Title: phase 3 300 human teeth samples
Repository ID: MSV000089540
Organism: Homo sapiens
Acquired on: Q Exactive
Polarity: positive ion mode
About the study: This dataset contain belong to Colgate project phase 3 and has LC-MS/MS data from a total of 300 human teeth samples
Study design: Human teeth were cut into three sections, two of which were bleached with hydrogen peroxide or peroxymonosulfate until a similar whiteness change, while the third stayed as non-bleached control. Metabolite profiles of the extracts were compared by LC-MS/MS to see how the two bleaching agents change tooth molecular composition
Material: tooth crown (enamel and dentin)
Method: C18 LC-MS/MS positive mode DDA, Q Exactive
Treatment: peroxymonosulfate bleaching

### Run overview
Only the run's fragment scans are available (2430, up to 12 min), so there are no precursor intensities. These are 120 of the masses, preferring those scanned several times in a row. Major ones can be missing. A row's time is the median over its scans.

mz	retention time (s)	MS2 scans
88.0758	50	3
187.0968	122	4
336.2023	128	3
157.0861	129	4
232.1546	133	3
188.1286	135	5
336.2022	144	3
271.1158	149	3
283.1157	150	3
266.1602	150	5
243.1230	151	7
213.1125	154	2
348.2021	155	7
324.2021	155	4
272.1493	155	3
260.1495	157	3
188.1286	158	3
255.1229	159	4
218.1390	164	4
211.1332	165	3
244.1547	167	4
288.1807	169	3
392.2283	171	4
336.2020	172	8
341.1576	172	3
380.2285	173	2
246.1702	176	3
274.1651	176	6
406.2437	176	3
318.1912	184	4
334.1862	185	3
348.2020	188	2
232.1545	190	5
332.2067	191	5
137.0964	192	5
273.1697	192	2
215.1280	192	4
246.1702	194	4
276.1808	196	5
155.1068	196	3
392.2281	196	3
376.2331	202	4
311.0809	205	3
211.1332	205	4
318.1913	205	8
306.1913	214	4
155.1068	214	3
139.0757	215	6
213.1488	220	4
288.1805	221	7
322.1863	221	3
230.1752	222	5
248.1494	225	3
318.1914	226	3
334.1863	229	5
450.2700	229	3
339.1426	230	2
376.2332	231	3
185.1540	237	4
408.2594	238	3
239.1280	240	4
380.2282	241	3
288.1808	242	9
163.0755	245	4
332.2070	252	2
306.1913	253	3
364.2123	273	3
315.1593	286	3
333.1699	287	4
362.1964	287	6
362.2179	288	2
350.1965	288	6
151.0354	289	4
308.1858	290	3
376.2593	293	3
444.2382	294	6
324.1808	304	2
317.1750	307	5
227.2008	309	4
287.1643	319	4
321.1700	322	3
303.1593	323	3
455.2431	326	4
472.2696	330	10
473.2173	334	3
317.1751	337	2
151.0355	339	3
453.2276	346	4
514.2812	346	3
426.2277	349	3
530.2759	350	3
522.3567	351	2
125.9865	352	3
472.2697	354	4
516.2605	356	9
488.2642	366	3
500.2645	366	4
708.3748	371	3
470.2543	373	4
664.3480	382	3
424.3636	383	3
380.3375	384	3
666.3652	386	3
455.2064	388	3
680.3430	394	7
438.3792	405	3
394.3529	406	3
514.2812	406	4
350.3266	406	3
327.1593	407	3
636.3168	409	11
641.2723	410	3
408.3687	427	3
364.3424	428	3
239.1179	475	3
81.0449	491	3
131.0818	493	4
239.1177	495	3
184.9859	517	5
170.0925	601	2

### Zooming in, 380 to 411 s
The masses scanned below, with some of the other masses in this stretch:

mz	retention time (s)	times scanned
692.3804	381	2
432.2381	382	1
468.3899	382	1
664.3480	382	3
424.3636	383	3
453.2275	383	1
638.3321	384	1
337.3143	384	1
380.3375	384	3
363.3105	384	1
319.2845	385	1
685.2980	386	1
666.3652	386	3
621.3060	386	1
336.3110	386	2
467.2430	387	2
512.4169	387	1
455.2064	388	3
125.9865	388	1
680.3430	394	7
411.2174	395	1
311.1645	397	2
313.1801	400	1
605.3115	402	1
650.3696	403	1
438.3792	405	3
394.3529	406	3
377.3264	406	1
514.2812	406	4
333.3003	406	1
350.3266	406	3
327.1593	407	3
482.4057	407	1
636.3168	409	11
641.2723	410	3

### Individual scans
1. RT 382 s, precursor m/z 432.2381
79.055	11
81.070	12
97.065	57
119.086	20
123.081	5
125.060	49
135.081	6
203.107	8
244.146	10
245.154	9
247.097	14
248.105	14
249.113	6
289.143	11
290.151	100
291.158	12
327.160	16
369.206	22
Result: Best ion formula, uncertain: C24H34NO6+.
Peaks:
79.055 C6H7+
81.070 C6H9+
97.065 C6H9O+
119.086 C9H11+
125.060 C7H9O2+
135.081 C9H11O+
203.107 C13H15O2+
244.146 C16H20O2+•
245.154 C16H21O2+
247.097 C14H15O4+
248.105 C14H16O4+•
249.113 C14H17O4+
289.143 C17H21O4+
290.151 C17H22O4+•
327.160 C20H23O4+
369.206 C23H29O4+ (CH5NO2 lost)

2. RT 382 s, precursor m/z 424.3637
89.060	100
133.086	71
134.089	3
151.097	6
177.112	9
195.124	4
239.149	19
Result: Likely Laureth-5, CCCCCCCCCCCCOCCOCCOCCOCCOCCO or a close isomer (C22H46O6, [M+NH4]+).
Peaks:
151.097 C6H15O4+
195.124 C8H19O5+
239.149 C10H23O6+

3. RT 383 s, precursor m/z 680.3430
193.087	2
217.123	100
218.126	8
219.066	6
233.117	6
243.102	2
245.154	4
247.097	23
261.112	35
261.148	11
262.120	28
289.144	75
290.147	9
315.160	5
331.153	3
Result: Best ion formula, uncertain: C38H50NO10+. This scan alone may not settle the call.
Peaks:
217.123 C14H17O2+
219.066 C12H11O4+
233.117 C14H17O3+
247.097 C14H15O4+
261.112 C15H17O4+
261.148 C16H21O3+
262.120 C15H18O4+•
289.144 C17H21O4+
315.160 C19H23O4+

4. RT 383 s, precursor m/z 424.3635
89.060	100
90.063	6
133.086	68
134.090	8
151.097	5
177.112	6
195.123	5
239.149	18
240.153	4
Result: Likely Laureth-5, CCCCCCCCCCCCOCCOCCOCCOCCOCCO or a close isomer (C22H46O6, [M+NH4]+).
Ranked candidates for C22H46O6 [M+NH4]+:
0.49 Laureth-5, CCCCCCCCCCCCOCCOCCOCCOCCOCCO
0.17 CCCCCCCCCCC(C)OCCOCCOCCOCCOCCO
0.09 CCCCCCCCCC(CC)OCCOCCOCCOCCOCCO
0.04 CCCCCCCC(CCCC)OCCOCCOCCOCCOCCO
0.21 none of these
Peaks:
151.097 C6H15O4+
195.123 C8H19O5+
239.149 C10H23O6+

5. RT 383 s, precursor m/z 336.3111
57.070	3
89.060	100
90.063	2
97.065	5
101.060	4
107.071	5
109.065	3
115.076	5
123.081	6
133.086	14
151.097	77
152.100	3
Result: Likely Triethylene Glycol Monododecyl Ether, CCCCCCCCCCCCOCCOCCOCCO or a close isomer (C18H38O4, [M+NH4]+).
Peaks:
97.065 C6H9O+
101.060 C5H9O2+
107.071 C4H11O3+
115.076 C6H11O2+
151.097 C6H15O4+

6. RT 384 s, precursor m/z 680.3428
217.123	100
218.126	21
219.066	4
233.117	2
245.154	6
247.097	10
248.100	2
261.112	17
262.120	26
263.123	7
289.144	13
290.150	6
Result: Best ion formula, uncertain: C38H50NO10+. This scan alone may not settle the call.
Peaks:
217.123 C14H17O2+
245.154 C16H21O2+
247.097 C14H15O4+
261.112 C15H17O4+
262.120 C15H18O4+•
289.144 C17H21O4+

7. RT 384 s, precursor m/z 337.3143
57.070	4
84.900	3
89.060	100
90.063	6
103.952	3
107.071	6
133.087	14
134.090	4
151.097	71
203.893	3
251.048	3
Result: [M+NH4]+ of C18H38O4; a weak lead is Triethylene Glycol Monododecyl Ether, CCCCCCCCCCCCOCCOCCOCCO or something close to it. The selected precursor is its M+1 isotope peak.

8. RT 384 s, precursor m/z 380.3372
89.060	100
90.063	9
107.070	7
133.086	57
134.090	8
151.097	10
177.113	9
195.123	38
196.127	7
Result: [M+NH4]+ of C20H42O5; a weak lead is 3,6,9,12-Tetraoxatetracosan-1-ol, CCCCCCCCCCCCOCCOCCOCCOCCO or something close to it.
Peaks:
107.070 C4H11O3+
151.097 C6H15O4+
195.123 C8H19O5+

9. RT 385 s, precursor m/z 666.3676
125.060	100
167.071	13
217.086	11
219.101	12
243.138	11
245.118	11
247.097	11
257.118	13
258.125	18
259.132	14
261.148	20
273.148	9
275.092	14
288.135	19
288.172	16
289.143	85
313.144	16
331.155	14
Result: Fragments with one fitting formula: 125.060 C7H9O2+.

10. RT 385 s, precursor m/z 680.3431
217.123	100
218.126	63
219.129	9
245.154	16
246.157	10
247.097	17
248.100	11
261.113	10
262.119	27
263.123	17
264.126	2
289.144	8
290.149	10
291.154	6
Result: Best ion formula, uncertain: C38H50NO10+. This scan alone may not settle the call.
Peaks:
217.123 C14H17O2+
245.154 C16H21O2+
247.097 C14H15O4+
261.113 C15H17O4+
289.144 C17H21O4+

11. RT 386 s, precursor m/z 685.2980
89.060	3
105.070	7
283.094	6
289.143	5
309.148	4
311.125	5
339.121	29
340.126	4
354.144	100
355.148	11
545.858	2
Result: Best ion formula, uncertain: C38H46NaO10+. Another ion of the same compound would help confirm this.
Peaks:
105.070 C8H9+
283.094 C15H16NaO4+
289.143 C17H21O4+
311.125 C17H20NaO4+
339.121 C18H20NaO5+
354.144 C19H23NaO5+•

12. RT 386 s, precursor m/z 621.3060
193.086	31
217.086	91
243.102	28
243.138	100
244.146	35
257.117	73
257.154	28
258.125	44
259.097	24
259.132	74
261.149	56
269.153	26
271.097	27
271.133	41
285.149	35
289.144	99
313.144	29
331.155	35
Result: No confident match or formula.

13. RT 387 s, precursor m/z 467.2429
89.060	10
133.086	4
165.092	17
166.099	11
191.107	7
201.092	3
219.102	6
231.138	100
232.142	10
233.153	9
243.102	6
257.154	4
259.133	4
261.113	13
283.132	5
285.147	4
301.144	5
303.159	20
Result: Fragments with one fitting formula: 165.092 C10H13O2+, 89.060 C4H9O2+.

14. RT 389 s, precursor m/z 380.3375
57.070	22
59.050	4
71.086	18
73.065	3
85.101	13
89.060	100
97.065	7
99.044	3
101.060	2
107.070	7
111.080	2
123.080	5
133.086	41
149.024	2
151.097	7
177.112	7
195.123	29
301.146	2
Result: Likely 3,6,9,12-Tetraoxatetracosan-1-ol, CCCCCCCCCCCCOCCOCCOCCOCCO or a close isomer (C20H42O5, [M+NH4]+).
Peaks:
57.070 C4H9+
59.050 C3H7O+
71.086 C5H11+
85.101 C6H13+
97.065 C6H9O+
107.070 C4H11O3+
151.097 C6H15O4+
195.123 C8H19O5+

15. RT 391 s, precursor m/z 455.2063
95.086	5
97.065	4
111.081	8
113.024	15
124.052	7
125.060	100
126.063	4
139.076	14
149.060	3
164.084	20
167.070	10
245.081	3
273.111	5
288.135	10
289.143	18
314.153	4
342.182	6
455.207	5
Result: The ion is best explained as C26H31O7+.
Peaks:
95.086 C7H11+
111.081 C7H11O+
113.024 C5H5O3+
125.060 C7H9O2+
139.076 C8H11O2+
164.084 C10H12O2+•
167.070 C9H11O3+
288.135 C17H20O4+•
289.143 C17H21O4+
455.207 C26H31O7+ (precursor)

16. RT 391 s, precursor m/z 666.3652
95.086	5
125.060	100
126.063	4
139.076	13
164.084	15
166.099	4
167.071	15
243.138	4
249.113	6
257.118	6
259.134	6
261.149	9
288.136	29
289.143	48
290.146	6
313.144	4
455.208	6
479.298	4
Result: Formula candidates: C38H52NO9+, score 0.38. Fragments with one fitting formula: 167.071 C9H11O3+, 139.076 C8H11O2+, 125.060 C7H9O2+, 95.086 C7H11+.

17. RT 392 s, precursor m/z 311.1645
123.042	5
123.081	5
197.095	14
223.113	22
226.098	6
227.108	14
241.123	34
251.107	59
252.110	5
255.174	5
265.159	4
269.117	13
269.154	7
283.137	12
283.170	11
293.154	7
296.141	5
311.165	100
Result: The ion is C20H23O3+.
Peaks:
223.113 C16H15O+ (C4H8O2 lost)
227.108 C15H15O2+ (C5H8O lost)
241.123 C16H17O2+ (C4H6O lost)
251.107 C17H15O2+ (C3H8O lost)
255.174 C18H23O+ (C2O2 lost)
265.159 C19H21O+ (CH2O2 lost)
269.117 C17H17O3+ (C3H6 lost)
269.154 C18H21O2+ (C2H2O lost)
283.170 C19H23O2+ (CO lost)
293.154 C20H21O2+ (H2O lost)
311.165 C20H23O3+ (precursor)

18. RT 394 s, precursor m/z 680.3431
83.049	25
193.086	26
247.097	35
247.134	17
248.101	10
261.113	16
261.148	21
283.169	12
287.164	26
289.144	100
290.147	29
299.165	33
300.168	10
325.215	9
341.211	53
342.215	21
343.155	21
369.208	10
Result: Best ion formula, uncertain: C38H50NO10+.
Peaks:
83.049 C5H7O+
193.086 C11H13O3+
247.097 C14H15O4+
247.134 C15H19O3+
261.113 C15H17O4+
261.148 C16H21O3+
283.169 C19H23O2+
287.164 C18H23O3+
289.144 C17H21O4+
299.165 C19H23O3+
341.211 C22H29O3+
343.155 C20H23O5+
369.208 C23H29O4+

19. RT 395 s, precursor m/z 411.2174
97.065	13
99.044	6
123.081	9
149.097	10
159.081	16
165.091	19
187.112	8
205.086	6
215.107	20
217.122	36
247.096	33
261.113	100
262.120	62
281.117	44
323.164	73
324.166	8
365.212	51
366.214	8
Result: Best ion formula, uncertain: C25H31O5+.
Peaks:
97.065 C6H9O+
99.044 C5H7O2+
149.097 C10H13O+
159.081 C11H11O+
165.091 C10H13O2+
187.112 C13H15O+
205.086 C12H13O3+
215.107 C14H15O2+
217.122 C14H17O2+
247.096 C14H15O4+
261.113 C15H17O4+
262.120 C15H18O4+•
281.117 C18H17O3+
323.164 C21H23O3+ (C4H8O2 lost)
365.212 C24H29O3+ (CH2O2 lost)

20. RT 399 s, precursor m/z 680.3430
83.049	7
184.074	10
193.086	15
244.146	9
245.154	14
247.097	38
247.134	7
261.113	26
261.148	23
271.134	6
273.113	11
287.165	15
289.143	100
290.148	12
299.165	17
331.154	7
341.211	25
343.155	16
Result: Best ion formula, uncertain: C38H50NO10+.
Peaks:
83.049 C5H7O+
193.086 C11H13O3+
245.154 C16H21O2+
247.097 C14H15O4+
261.113 C15H17O4+
271.134 C17H19O3+
273.113 C16H17O4+
287.165 C18H23O3+
289.143 C17H21O4+
299.165 C19H23O3+
331.154 C19H23O5+
341.211 C22H29O3+
343.155 C20H23O5+

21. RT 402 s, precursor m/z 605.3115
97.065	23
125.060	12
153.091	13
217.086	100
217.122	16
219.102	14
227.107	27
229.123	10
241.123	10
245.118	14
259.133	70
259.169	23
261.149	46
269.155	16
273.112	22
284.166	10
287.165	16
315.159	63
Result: Best ion formula, uncertain: C36H45O8+.
Peaks:
97.065 C6H9O+
125.060 C7H9O2+
153.091 C9H13O2+
217.086 C13H13O3+
217.122 C14H17O2+
219.102 C13H15O3+
227.107 C15H15O2+
229.123 C15H17O2+
241.123 C16H17O2+
245.118 C15H17O3+
259.133 C16H19O3+
259.169 C17H23O2+
261.149 C16H21O3+
269.155 C18H21O2+
273.112 C16H17O4+
287.165 C18H23O3+
315.159 C19H23O4+

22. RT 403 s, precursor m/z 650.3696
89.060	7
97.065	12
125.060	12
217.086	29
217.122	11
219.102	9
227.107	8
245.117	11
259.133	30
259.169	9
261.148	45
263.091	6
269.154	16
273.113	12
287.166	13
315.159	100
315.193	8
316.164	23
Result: Fragments with one fitting formula: 125.060 C7H9O2+, 97.065 C6H9O+, 89.060 C4H9O2+.

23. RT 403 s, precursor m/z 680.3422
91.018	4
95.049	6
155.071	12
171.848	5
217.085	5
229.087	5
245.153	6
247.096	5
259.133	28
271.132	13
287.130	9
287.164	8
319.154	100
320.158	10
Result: Best ion formula, uncertain: C38H50NO10+. This scan alone may not settle the call.
Peaks:
95.049 C6H7O+
155.071 C8H11O3+
229.087 C14H13O3+
259.133 C16H19O3+
319.154 C18H23O5+

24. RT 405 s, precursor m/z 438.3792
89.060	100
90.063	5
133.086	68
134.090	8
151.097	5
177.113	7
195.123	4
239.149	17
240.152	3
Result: Likely formula C23H48O6 ([M+NH4]+, ion C23H52NO6+). Class: Organooxygen compounds.
Ranked candidates for C23H48O6 [M+NH4]+:
0.13 2-[2-[2-[2-(2-tridecoxyethoxy)ethoxy]ethoxy]ethoxy]ethanol, CCCCCCCCCCCCCOCCOCCOCCOCCOCCO
0.08 CCCCCCCCCCCC(C)OCCOCCOCCOCCOCCO (in silico)
0.03 CCCCCCCC(CCCCC)OCCOCCOCCOCCOCCO
0.76 none of these
Peaks:
151.097 C6H15O4+
239.149 C10H23O6+

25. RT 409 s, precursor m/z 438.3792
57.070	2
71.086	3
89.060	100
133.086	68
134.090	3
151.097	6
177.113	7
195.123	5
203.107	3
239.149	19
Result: Likely formula C23H48O6 ([M+NH4]+, ion C23H52NO6+).
Ranked candidates for C23H48O6 [M+NH4]+:
0.13 2-[2-[2-[2-(2-tridecoxyethoxy)ethoxy]ethoxy]ethoxy]ethanol, CCCCCCCCCCCCCOCCOCCOCCOCCOCCO
0.08 CCCCCCCCCCCC(C)OCCOCCOCCOCCOCCO (in silico)
0.03 CCCCCCCC(CCCCC)OCCOCCOCCOCCOCCO
0.76 none of these
Peaks:
151.097 C6H15O4+
195.123 C8H19O5+
239.149 C10H23O6+

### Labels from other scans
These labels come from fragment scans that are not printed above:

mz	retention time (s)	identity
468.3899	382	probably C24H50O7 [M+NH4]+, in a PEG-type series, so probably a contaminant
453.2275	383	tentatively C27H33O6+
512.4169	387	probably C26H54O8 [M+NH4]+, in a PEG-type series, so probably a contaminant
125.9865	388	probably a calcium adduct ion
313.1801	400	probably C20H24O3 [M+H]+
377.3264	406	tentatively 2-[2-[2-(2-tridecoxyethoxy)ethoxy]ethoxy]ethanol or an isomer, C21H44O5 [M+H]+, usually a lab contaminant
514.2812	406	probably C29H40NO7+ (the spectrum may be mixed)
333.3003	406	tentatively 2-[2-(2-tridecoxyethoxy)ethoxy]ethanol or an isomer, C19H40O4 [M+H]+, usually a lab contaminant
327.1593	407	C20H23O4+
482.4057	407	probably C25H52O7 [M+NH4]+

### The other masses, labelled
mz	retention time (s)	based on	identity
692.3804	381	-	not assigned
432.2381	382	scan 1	tentatively C24H34NO6+
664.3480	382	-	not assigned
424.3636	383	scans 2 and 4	likely Laureth-5 or an isomer, C22H46O6 [M+NH4]+, usually a lab contaminant
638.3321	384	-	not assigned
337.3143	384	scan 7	perhaps an isotope peak of C18H42NO4+
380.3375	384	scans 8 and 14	likely 3,6,9,12-Tetraoxatetracosan-1-ol or an isomer, C20H42O5 [M+NH4]+, usually a lab contaminant
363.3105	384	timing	probably [M+H]+ of the molecule that gives 380.3375 (likely 3,6,9,12-Tetraoxatetracosan-1-ol or an isomer), usually a lab contaminant
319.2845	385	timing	probably [M+H]+ of the molecule that gives 336.3110 (likely Triethylene Glycol Monododecyl Ether or an isomer), usually a lab contaminant
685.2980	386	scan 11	tentatively C38H46NaO10+
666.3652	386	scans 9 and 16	not assigned
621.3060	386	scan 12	not assigned
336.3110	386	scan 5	likely Triethylene Glycol Monododecyl Ether or an isomer, C18H38O4 [M+NH4]+, usually a lab contaminant
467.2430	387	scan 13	not assigned
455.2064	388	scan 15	C26H31O7+
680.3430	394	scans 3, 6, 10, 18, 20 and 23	tentatively C38H50NO10+
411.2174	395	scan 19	tentatively C25H31O5+
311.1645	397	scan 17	C20H23O3+
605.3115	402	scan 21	tentatively C36H45O8+
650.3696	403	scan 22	not assigned
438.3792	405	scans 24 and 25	probably C23H48O6 [M+NH4]+
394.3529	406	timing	probably [M+NH4]+ of the molecule that gives 377.3264 (C21H44O5), usually a lab contaminant
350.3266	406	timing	probably [M+NH4]+ of the molecule that gives 333.3003 (tentatively 2-[2-(2-tridecoxyethoxy)ethoxy]ethanol or an isomer), usually a lab contaminant
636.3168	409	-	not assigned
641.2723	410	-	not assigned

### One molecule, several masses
- At 384 s, 2 masses probably come from one molecule, likely 3,6,9,12-Tetraoxatetracosan-1-ol or an isomer (C20H42O5), usually a lab contaminant: 380.3375 [M+NH4]+ and 363.3105 [M+H]+.
- At 386 s, 2 masses probably come from one molecule, likely Triethylene Glycol Monododecyl Ether or an isomer (C18H38O4), usually a lab contaminant: 336.3110 [M+NH4]+ and 319.2845 [M+H]+.
- At 406 s, 2 masses probably come from one molecule, tentatively 2-[2-[2-(2-tridecoxyethoxy)ethoxy]ethoxy]ethanol or an isomer (C21H44O5), usually a lab contaminant: 377.3264 [M+H]+ and 394.3529 [M+NH4]+.
- At 406 s, 2 masses probably come from one molecule, tentatively 2-[2-(2-tridecoxyethoxy)ethoxy]ethanol or an isomer (C19H40O4), usually a lab contaminant: 333.3003 [M+H]+ and 350.3266 [M+NH4]+.